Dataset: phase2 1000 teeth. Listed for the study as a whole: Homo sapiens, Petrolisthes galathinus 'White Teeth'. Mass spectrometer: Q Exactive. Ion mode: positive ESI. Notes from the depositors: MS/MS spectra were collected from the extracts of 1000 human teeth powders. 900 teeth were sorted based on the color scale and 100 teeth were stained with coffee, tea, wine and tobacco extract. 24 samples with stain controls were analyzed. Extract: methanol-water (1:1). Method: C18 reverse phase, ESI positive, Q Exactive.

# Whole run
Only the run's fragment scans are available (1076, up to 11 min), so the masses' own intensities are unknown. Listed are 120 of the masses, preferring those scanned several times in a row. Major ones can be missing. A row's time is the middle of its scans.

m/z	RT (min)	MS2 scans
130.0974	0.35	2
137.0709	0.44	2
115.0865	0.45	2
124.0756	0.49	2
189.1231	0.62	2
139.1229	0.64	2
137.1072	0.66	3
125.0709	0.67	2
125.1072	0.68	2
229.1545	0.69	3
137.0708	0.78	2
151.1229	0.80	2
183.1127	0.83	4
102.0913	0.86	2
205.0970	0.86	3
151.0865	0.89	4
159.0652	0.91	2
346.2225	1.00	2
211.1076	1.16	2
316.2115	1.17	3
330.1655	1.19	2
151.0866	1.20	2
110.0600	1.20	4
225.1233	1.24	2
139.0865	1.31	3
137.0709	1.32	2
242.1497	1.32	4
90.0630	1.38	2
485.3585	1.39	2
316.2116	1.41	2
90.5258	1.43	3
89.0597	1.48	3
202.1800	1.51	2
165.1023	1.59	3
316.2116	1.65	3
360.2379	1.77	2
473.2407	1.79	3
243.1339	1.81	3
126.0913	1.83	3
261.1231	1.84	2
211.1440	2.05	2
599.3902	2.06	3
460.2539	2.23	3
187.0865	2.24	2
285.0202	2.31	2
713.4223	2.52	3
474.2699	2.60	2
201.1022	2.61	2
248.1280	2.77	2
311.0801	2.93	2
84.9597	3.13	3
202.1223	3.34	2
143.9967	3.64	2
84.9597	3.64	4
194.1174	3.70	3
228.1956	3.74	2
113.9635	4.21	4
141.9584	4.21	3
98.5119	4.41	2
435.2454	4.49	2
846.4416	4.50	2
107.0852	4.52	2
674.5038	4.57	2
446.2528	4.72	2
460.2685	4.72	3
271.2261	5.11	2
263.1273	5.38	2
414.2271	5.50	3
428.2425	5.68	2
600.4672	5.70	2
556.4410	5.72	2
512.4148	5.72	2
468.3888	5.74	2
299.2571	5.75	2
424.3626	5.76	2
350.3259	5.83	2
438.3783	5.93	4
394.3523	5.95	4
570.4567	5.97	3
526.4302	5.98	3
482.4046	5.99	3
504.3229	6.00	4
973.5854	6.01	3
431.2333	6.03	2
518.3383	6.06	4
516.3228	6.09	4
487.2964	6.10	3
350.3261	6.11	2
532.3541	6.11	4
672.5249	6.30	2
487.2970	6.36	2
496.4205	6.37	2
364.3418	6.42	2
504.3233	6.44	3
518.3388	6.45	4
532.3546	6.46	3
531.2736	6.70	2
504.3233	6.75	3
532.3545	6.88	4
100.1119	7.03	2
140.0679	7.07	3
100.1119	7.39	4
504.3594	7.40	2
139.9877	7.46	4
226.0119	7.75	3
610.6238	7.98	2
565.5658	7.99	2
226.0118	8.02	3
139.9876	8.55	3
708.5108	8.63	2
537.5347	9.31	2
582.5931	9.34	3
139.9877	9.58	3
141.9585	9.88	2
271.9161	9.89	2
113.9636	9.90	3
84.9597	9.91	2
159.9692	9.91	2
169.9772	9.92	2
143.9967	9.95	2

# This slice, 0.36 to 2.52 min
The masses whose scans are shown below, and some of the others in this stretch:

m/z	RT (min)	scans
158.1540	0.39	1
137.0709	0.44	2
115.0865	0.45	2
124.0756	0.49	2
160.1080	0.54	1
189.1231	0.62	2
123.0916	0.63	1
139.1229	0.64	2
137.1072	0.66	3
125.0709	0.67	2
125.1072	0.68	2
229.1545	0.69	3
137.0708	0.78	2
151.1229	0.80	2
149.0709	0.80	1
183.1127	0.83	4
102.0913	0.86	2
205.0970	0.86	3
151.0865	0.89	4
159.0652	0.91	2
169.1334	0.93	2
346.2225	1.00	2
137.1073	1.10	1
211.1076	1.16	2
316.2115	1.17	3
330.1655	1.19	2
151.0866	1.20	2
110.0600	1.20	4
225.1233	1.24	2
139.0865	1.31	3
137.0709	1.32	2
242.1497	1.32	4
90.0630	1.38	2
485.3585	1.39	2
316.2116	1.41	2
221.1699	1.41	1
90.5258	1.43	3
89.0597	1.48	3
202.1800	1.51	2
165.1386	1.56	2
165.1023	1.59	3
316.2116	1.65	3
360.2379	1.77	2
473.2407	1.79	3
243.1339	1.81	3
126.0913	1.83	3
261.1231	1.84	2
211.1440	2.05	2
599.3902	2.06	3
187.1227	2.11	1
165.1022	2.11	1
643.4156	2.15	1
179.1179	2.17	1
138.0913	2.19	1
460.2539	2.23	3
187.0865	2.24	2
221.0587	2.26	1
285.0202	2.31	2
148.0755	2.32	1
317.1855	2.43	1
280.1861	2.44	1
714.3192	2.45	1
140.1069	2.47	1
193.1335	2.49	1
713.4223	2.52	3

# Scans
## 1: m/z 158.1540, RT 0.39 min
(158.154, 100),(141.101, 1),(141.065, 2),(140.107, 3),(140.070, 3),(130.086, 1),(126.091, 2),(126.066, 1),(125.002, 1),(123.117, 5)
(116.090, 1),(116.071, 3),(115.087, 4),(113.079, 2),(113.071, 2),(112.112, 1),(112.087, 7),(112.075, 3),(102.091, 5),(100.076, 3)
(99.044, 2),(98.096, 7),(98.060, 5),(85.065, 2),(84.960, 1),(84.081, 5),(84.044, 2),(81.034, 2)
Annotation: Ion formula probably C9H20NO+.

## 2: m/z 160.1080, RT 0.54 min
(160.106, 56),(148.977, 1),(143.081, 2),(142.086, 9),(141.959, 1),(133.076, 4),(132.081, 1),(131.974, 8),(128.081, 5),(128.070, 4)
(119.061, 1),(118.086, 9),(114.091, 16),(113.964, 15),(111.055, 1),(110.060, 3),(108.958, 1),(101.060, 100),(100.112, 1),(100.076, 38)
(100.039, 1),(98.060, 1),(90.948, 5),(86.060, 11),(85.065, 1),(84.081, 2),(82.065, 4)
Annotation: Formula candidates: C6H14N3O2+, score 0.80. Top candidate: [M+H]+ of C6H13N3O2. Under C6H14N3O2+: peaks explained: 128.081 C5H10N3O+, 118.086 C5H12NO2+, 101.060 C5H9O2+, 100.076 C5H10NO+, 86.060 C4H8NO+, 82.065 C5H8N+. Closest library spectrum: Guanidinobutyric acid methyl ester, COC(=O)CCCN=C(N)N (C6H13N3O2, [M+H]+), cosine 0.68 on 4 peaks; too weak to name it.

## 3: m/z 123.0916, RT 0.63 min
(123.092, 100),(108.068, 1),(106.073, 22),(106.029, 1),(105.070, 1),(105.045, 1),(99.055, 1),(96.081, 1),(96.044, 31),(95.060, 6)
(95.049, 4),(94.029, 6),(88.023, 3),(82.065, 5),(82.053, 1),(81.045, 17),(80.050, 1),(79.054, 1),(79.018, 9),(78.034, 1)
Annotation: Ion formula probably C7H11N2+.

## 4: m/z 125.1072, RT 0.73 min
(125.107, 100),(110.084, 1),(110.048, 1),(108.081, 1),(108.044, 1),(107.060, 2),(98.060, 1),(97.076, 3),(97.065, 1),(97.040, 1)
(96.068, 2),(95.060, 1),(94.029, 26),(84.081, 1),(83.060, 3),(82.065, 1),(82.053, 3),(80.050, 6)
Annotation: Ion formula C7H13N2+; adduct and structure open.

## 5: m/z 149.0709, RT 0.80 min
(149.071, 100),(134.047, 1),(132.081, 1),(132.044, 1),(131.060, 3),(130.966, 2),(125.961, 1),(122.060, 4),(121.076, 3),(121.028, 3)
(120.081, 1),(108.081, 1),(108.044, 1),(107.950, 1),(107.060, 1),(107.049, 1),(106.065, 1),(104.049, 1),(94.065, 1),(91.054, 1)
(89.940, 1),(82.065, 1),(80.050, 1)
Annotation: Likely formula C8H8N2O ([M+H]+, ion C8H9N2O+).
Ranked candidates for C8H8N2O [M+H]+:
7-methyl-3,5-dihydrocyclopenta[d]pyrimidin-4-one, CC1=CCc2c1nc[nH]c2=O: 14%
7-methyl-1H-pyrrolo[3,2-b]pyridin-2-ol, Cc1ccnc2cc(O)[nH]c12: 9%
6-methyl-1H-indazol-5-ol, Cc1cc2[nH]ncc2cc1O: 5%
other: 72%
Fragment ions:
80.050 = C5H6N+ loss of C3H3NO
82.065 = C5H8N+ loss of C3HNO
91.054 = C7H7+ loss of CH2N2O
94.065 = C6H8N+ loss of C2HNO
104.049 = C7H6N+ loss of CH3NO
106.065 = C7H8N+ loss of HNCO
107.049 = C7H7O+ loss of CH2N2
107.060 = C6H7N2+ loss of C2H2O
108.044 = C6H6NO+ loss of C2H3N
121.076 = C7H9N2+ loss of CO
122.060 = C7H8NO+ loss of HCN
131.060 = C8H7N2+ loss of H2O
132.044 = C8H6NO+ loss of NH3
134.047 = C7H6N2O+•
149.071 = C8H9N2O+ precursor

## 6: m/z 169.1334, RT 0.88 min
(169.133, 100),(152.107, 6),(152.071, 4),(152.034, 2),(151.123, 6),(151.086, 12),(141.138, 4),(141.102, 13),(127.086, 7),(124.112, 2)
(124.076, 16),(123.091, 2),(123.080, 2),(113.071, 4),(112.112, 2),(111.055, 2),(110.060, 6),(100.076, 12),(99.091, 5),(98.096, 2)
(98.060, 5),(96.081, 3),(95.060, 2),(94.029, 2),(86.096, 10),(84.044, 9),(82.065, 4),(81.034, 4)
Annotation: Likely formula C9H16N2O ([M+H]+, ion C9H17N2O+).
Fragment ions:
81.034 = C5H5O+ loss of C4H12N2
82.065 = C5H8N+ loss of C4H9NO
84.044 = C4H6NO+ loss of C5H11N
86.096 = C5H12N+ loss of C4H5NO
95.060 = C5H7N2+ loss of C4H10O
96.081 = C6H10N+ loss of C3H7NO
98.060 = C5H8NO+ loss of C4H9N
98.096 = C6H12N+ loss of C3H5NO
99.091 = C5H11N2+ loss of C4H6O
100.076 = C5H10NO+ loss of C4H7N
110.060 = C6H8NO+ loss of C3H9N
111.055 = C5H7N2O+ loss of C4H10
112.112 = C7H14N+ loss of C2H3NO
113.071 = C5H9N2O+ loss of C4H8
123.080 = C8H11O+ loss of CH6N2
123.091 = C7H11N2+ loss of C2H6O
124.076 = C7H10NO+ loss of C2H7N
124.112 = C8H14N+ loss of CH3NO
127.086 = C6H11N2O+ loss of C3H6
141.102 = C7H13N2O+ loss of C2H4
141.138 = C8H17N2+ loss of CO
151.123 = C9H15N2+ loss of H2O
152.107 = C9H14NO+ loss of NH3
169.133 = C9H17N2O+ precursor

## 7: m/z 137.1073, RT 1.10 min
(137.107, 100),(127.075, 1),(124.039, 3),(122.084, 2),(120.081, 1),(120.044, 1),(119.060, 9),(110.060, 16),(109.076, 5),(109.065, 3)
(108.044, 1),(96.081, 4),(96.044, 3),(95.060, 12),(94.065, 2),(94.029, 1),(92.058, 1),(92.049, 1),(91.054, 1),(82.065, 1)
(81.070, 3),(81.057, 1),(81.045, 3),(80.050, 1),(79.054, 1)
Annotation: Likely formula C8H12N2 ([M+H]+, ion C8H13N2+).

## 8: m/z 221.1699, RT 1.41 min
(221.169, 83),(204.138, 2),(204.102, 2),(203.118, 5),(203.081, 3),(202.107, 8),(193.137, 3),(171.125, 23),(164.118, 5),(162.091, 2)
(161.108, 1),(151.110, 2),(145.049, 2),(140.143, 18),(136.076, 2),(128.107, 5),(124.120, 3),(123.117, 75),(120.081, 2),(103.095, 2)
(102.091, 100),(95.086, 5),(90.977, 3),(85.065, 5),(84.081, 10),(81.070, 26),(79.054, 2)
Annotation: By mass alone: 102.091 C5H12NO+.

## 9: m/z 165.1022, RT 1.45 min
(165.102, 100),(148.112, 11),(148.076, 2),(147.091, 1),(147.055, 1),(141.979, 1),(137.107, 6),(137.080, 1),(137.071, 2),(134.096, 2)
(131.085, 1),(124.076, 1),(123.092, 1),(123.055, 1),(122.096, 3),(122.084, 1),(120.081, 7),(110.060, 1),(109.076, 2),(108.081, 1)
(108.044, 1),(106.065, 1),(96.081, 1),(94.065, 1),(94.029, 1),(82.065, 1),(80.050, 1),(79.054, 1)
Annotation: Ion formula C9H13N2O+; adduct and structure open.
Fragment ions:
79.054 = C6H7+ loss of C3H6N2O
80.050 = C5H6N+ loss of C4H7NO
82.065 = C5H8N+ loss of C4H5NO
94.029 = C5H4NO+ loss of C4H9N
94.065 = C6H8N+ loss of C3H5NO
96.081 = C6H10N+ loss of C3H3NO
106.065 = C7H8N+ loss of C2H5NO
108.044 = C6H6NO+ loss of C3H7N
108.081 = C7H10N+ loss of C2H3NO
109.076 = C6H9N2+ loss of C3H4O
110.060 = C6H8NO+ loss of C3H5N
120.081 = C8H10N+ loss of CH3NO
122.096 = C8H12N+ loss of HNCO
123.055 = C6H7N2O+ loss of C3H6
123.092 = C7H11N2+ loss of C2H2O
124.076 = C7H10NO+ loss of C2H3N
137.071 = C7H9N2O+ loss of C2H4
137.107 = C8H13N2+ loss of CO
147.091 = C9H11N2+ loss of H2O
148.076 = C9H10NO+ loss of NH3
165.102 = C9H13N2O+ precursor

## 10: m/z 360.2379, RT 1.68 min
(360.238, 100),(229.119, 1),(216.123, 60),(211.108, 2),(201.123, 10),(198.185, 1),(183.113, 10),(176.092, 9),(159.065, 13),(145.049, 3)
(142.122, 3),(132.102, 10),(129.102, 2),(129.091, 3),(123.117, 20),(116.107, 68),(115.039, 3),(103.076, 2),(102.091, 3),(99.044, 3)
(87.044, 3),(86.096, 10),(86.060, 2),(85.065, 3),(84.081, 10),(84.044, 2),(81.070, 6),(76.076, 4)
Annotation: Ion formula probably C18H34NO6+.
Fragment ions:
76.076 = C3H10NO+
81.070 = C6H9+
84.081 = C5H10N+
85.065 = C5H9O+
86.096 = C5H12N+
102.091 = C5H12NO+
115.039 = C5H7O3+
116.107 = C6H14NO+
123.117 = C9H15+
129.091 = C7H13O2+
132.102 = C6H14NO2+
142.122 = C8H16NO+
145.049 = C6H9O4+
159.065 = C7H11O4+
176.092 = C7H14NO4+ loss of C11H20O2
216.123 = C10H18NO4+ loss of C8H16O2
360.238 = C18H34NO6+ precursor

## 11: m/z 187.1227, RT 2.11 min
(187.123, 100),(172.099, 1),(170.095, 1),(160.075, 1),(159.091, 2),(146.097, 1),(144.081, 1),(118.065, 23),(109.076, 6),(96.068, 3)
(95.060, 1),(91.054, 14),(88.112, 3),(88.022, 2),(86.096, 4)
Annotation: Ion formula C12H15N2+; adduct and structure open.
Fragment ions:
91.054 = C7H7+ loss of C5H8N2
109.076 = C6H9N2+ loss of C6H6
118.065 = C8H8N+ loss of C4H7N
144.081 = C10H10N+ loss of C2H5N
159.091 = C10H11N2+ loss of C2H4
187.123 = C12H15N2+ precursor

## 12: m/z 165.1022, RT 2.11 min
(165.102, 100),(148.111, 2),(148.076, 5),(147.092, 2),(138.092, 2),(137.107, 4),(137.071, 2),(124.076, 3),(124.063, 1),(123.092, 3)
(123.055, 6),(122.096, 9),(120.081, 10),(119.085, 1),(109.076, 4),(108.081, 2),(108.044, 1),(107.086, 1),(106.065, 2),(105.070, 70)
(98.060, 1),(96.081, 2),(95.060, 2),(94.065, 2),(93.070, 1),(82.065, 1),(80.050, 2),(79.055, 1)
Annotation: Ion formula C9H13N2O+; adduct and structure open.
Fragment ions:
105.070 = C8H9+ loss of CH4N2O
109.076 = C6H9N2+ loss of C3H4O
120.081 = C8H10N+ loss of CH3NO
122.096 = C8H12N+ loss of HNCO
123.055 = C6H7N2O+ loss of C3H6
123.092 = C7H11N2+ loss of C2H2O
124.076 = C7H10NO+ loss of C2H3N
137.107 = C8H13N2+ loss of CO
148.076 = C9H10NO+ loss of NH3
165.102 = C9H13N2O+ precursor

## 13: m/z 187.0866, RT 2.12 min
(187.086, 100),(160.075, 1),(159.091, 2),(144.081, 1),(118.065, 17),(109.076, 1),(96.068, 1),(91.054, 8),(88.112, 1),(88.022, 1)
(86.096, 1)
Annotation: Likely formula C11H10N2O ([M+H]+, ion C11H11N2O+).
Ranked candidates for C11H10N2O [M+H]+:
4-benzylidene-2-methyl-1H-imidazol-5-one, CC1=NC(=Cc2ccccc2)C(=O)N1: 42%
2-methyl-3H-cycloocta[d]pyrimidin-4-one, Cc1nc2c(c(=O)[nH]1)C=CC=CC=C2: 4%
other: 54%
Fragment ions:
91.054 = C7H7+ loss of C4H4N2O
118.065 = C8H8N+ loss of C3H3NO
144.081 = C10H10N+ loss of HNCO
159.091 = C10H11N2+ loss of CO
187.086 = C11H11N2O+ precursor

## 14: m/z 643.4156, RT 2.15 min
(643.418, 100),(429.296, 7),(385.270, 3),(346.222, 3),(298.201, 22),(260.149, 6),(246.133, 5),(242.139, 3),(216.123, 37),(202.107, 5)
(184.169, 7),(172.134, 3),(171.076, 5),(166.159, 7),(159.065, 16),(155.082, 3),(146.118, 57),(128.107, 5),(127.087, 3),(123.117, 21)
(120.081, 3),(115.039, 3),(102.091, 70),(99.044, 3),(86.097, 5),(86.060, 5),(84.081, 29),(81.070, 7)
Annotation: Ion formula probably C33H59N2O10+.
Fragment ions:
81.070 = C6H9+
84.081 = C5H10N+
86.060 = C4H8NO+
86.097 = C5H12N+
99.044 = C5H7O2+
102.091 = C5H12NO+
115.039 = C5H7O3+
120.081 = C8H10N+
123.117 = C9H15+
128.107 = C7H14NO+
146.118 = C7H16NO2+
159.065 = C7H11O4+
166.159 = C11H20N+
171.076 = C7H11N2O3+
184.169 = C11H22NO+
202.107 = C9H16NO4+
216.123 = C10H18NO4+
246.133 = C11H20NO5+
260.149 = C12H22NO5+
298.201 = C16H28NO4+
346.222 = C17H32NO6+
385.270 = C20H37N2O5+
429.296 = C22H41N2O6+
643.418 = C33H59N2O10+ precursor

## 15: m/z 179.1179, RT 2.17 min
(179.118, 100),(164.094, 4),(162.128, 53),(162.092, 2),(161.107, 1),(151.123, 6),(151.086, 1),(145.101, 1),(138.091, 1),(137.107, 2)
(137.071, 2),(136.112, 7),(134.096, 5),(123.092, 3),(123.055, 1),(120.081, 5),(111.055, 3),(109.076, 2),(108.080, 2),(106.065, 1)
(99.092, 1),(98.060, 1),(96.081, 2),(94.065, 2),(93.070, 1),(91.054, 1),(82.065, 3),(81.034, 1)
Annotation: Ion formula C10H15N2O+; adduct and structure open.

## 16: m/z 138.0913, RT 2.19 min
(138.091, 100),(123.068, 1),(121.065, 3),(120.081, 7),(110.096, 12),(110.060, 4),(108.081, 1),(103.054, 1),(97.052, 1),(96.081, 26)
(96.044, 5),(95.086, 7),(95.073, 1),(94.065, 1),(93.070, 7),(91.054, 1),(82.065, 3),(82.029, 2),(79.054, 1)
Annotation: Ion formula C8H12NO+; adduct and structure open.
Ranked candidates for C8H11NO [M+H]+:
1-prop-2-enyl-3,4-dihydropyridin-2-one, C=CCN1C=CCCC1=O: 6%
5-methylidene-1-prop-2-enylpyrrolidin-2-one, C=CCN1C(=C)CCC1=O: 5%
other: 89%
Fragment ions:
79.054 = C6H7+ loss of C2H5NO
82.029 = C4H4NO+ loss of C4H8
82.065 = C5H8N+ loss of C3H4O
91.054 = C7H7+ loss of CH5NO
93.070 = C7H9+ loss of CH3NO
94.065 = C6H8N+ loss of C2H4O
95.086 = C7H11+ loss of HNCO
96.044 = C5H6NO+ loss of C3H6
96.081 = C6H10N+ loss of C2H2O
110.060 = C6H8NO+ loss of C2H4
110.096 = C7H12N+ loss of CO
120.081 = C8H10N+ loss of H2O
121.065 = C8H9O+ loss of NH3
138.091 = C8H12NO+ precursor

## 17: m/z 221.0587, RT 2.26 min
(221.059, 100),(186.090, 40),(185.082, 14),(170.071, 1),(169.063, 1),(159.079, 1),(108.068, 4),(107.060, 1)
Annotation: Likely formula C10H9ClN4 ([M+H]+, ion C10H10ClN4+).
Ranked candidates for C10H9ClN4 [M+H]+:
4-N-(6-chloropyridazin-3-yl)benzene-1,4-diamine, Nc1ccc(Nc2ccc(Cl)nn2)cc1: 23%
4-N-(5-chloropyrimidin-2-yl)benzene-1,4-diamine, Nc1ccc(Nc2ncc(Cl)cn2)cc1: 4%
Nc1ccc(Nc2nccc(Cl)n2)cc1 (in silico): 3%
other: 70%
Fragment ions:
185.082 = C10H9N4+ loss of HCl
186.090 = C10H10N4+•
221.059 = C10H10ClN4+ precursor

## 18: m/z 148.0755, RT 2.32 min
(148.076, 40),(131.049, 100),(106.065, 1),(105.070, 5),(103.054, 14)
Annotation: Ion formula C9H10NO+; adduct and structure open. Class: Cinnamic acids and derivatives.
Fragment ions:
103.054 = C8H7+ loss of CH3NO
105.070 = C8H9+ loss of HNCO
131.049 = C9H7O+ loss of NH3
148.076 = C9H10NO+ precursor

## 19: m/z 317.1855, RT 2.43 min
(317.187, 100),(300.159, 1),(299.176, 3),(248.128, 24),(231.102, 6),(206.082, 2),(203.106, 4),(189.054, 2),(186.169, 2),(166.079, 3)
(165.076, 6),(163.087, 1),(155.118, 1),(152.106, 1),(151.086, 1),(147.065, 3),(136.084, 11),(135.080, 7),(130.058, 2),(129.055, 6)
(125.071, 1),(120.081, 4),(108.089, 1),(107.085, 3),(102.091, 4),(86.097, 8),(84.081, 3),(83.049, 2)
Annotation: Likely formula C18H24N2O3 ([M+H]+, ion C18H25N2O3+).
Fragment ions:
83.049 = C5H7O+
84.081 = C5H10N+
86.097 = C5H12N+
102.091 = C5H12NO+
107.085 = C8H11+
120.081 = C8H10N+ loss of C10H15NO3
125.071 = C6H9N2O+ loss of C12H16O2
129.055 = C6H9O3+ loss of C12H16N2
135.080 = C9H11O+ loss of C9H14N2O2
151.086 = C8H11N2O+ loss of C10H14O2
152.106 = C9H14NO+ loss of C9H11NO2
155.118 = C8H15N2O+ loss of C10H10O2
163.087 = C9H11N2O+ loss of C9H14O2
189.054 = C11H9O3+ loss of C7H16N2
203.106 = C13H15O2+ loss of C5H10N2O
206.082 = C11H12NO3+ loss of C7H13N
231.102 = C14H15O3+ loss of C4H10N2
248.128 = C14H18NO3+ loss of C4H7N
299.176 = C18H23N2O2+ loss of H2O
300.159 = C18H22NO3+ loss of NH3
317.187 = C18H25N2O3+ precursor

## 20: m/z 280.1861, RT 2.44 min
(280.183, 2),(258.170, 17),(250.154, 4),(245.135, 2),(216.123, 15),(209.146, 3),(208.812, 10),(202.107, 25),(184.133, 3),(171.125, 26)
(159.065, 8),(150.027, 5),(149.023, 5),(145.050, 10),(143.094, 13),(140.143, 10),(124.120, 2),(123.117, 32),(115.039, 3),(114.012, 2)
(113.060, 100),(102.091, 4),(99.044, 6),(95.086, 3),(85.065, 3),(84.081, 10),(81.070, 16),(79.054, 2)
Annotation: By mass alone: 140.143 C9H18N+, 123.117 C9H15+, 84.081 C5H10N+, 81.070 C6H9+.

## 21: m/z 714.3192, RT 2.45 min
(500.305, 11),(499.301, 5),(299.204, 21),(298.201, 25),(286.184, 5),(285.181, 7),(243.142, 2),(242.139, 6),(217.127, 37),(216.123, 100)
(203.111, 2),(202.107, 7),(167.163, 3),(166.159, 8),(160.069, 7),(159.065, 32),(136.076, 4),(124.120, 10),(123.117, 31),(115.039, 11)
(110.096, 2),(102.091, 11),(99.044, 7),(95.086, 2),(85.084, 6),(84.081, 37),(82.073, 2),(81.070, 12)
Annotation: By mass alone: 166.159 C11H20N+, 159.065 C7H11O4+, 123.117 C9H15+, 115.039 C5H7O3+, 102.091 C5H12NO+, 99.044 C5H7O2+, 84.081 C5H10N+, 81.070 C6H9+.

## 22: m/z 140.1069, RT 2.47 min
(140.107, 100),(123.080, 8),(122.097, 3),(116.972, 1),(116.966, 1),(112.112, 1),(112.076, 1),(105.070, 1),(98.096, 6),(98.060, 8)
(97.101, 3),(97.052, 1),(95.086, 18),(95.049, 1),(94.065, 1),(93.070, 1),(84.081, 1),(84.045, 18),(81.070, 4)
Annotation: Ion formula C8H14NO+; adduct and structure open.
Fragment ions:
81.070 = C6H9+ loss of C2H5NO
84.045 = C4H6NO+ loss of C4H8
84.081 = C5H10N+ loss of C3H4O
93.070 = C7H9+ loss of CH5NO
95.086 = C7H11+ loss of CH3NO
97.101 = C7H13+ loss of HNCO
98.060 = C5H8NO+ loss of C3H6
98.096 = C6H12N+ loss of C2H2O
112.076 = C6H10NO+ loss of C2H4
112.112 = C7H14N+ loss of CO
122.097 = C8H12N+ loss of H2O
123.080 = C8H11O+ loss of NH3
140.107 = C8H14NO+ precursor

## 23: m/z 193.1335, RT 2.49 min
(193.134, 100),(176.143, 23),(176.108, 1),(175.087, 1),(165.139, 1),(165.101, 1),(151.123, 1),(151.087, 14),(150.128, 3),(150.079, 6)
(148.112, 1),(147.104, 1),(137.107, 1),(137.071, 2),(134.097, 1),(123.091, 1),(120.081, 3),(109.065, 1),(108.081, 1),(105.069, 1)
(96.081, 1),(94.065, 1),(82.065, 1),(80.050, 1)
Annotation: Likely formula C11H16N2O ([M+H]+, ion C11H17N2O+).
Ranked candidates for C11H16N2O [M+H]+:
Le-pyrrolopyrazine B, CC(C)Cc1ncc2n(c1=O)CCC2: 20%
3-propan-2-yl-3,4,6,7-tetrahydro-1H-quinoxalin-2-one, CC(C)C1NC2=CCCC=C2NC1=O: 3%
other: 77%
Fragment ions:
80.050 = C5H6N+ loss of C6H11NO
94.065 = C6H8N+ loss of C5H9NO
120.081 = C8H10N+ loss of C3H7NO
123.091 = C7H11N2+ loss of C4H6O
134.097 = C9H12N+ loss of C2H5NO
137.071 = C7H9N2O+ loss of C4H8
137.107 = C8H13N2+ loss of C3H4O
148.112 = C10H14N+ loss of CH3NO
150.079 = C8H10N2O+•
150.128 = C10H16N+ loss of HNCO
151.087 = C8H11N2O+ loss of C3H6
165.139 = C10H17N2+ loss of CO
193.134 = C11H17N2O+ precursor

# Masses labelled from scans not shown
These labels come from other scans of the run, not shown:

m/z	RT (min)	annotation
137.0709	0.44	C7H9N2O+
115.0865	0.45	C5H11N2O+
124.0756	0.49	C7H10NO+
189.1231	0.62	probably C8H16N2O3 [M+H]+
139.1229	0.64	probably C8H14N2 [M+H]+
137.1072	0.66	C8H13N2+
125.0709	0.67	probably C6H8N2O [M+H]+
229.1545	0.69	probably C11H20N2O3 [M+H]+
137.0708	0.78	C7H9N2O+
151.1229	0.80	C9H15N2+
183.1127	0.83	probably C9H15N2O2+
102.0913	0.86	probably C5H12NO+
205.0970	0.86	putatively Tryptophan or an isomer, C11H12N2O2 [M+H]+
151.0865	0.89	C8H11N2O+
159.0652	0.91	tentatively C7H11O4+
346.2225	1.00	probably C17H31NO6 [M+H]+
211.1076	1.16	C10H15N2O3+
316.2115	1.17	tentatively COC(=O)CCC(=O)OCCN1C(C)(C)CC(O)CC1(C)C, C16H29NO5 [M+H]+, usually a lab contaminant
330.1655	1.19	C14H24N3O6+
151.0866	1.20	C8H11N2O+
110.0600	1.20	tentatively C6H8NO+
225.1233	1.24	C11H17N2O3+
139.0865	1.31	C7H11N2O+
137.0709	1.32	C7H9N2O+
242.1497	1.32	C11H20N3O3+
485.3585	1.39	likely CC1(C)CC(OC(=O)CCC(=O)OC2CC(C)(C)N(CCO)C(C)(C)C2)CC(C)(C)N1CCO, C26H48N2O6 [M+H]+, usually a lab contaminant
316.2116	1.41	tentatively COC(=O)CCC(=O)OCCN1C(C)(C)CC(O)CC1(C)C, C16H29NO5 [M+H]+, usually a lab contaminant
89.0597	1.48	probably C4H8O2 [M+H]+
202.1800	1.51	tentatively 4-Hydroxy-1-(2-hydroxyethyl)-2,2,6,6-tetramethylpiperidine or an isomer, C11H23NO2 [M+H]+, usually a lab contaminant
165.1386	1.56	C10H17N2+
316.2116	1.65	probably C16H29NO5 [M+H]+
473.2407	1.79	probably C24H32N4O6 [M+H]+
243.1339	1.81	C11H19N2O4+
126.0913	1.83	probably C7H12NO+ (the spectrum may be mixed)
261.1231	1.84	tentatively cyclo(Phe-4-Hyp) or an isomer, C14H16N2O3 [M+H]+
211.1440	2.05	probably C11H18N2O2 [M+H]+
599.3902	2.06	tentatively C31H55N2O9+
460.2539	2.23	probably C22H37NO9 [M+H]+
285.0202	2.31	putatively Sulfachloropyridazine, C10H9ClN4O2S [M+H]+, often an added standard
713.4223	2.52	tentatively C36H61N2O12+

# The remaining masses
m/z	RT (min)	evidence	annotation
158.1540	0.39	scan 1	tentatively C9H20NO+
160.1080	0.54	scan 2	not assigned
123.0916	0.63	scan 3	tentatively C7H11N2+
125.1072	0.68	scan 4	probably C7H13N2+
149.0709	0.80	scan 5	probably C8H8N2O [M+H]+
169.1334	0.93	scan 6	probably C9H16N2O [M+H]+
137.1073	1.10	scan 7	probably C8H12N2 [M+H]+
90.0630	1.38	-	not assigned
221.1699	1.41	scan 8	not assigned
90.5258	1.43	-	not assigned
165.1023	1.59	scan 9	C9H13N2O+
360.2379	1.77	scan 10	tentatively C18H34NO6+
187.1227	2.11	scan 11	C12H15N2+
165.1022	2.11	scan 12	C9H13N2O+
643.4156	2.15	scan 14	tentatively C33H59N2O10+
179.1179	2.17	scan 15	probably C10H15N2O+
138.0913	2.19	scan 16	C8H12NO+
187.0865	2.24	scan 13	probably C11H10N2O [M+H]+
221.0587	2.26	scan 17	probably C10H9ClN4 [M+H]+
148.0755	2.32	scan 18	C9H10NO+
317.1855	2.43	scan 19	probably C18H24N2O3 [M+H]+
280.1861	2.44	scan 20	not assigned
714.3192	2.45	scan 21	not assigned
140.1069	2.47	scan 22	C8H14NO+
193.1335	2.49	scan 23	probably C11H16N2O [M+H]+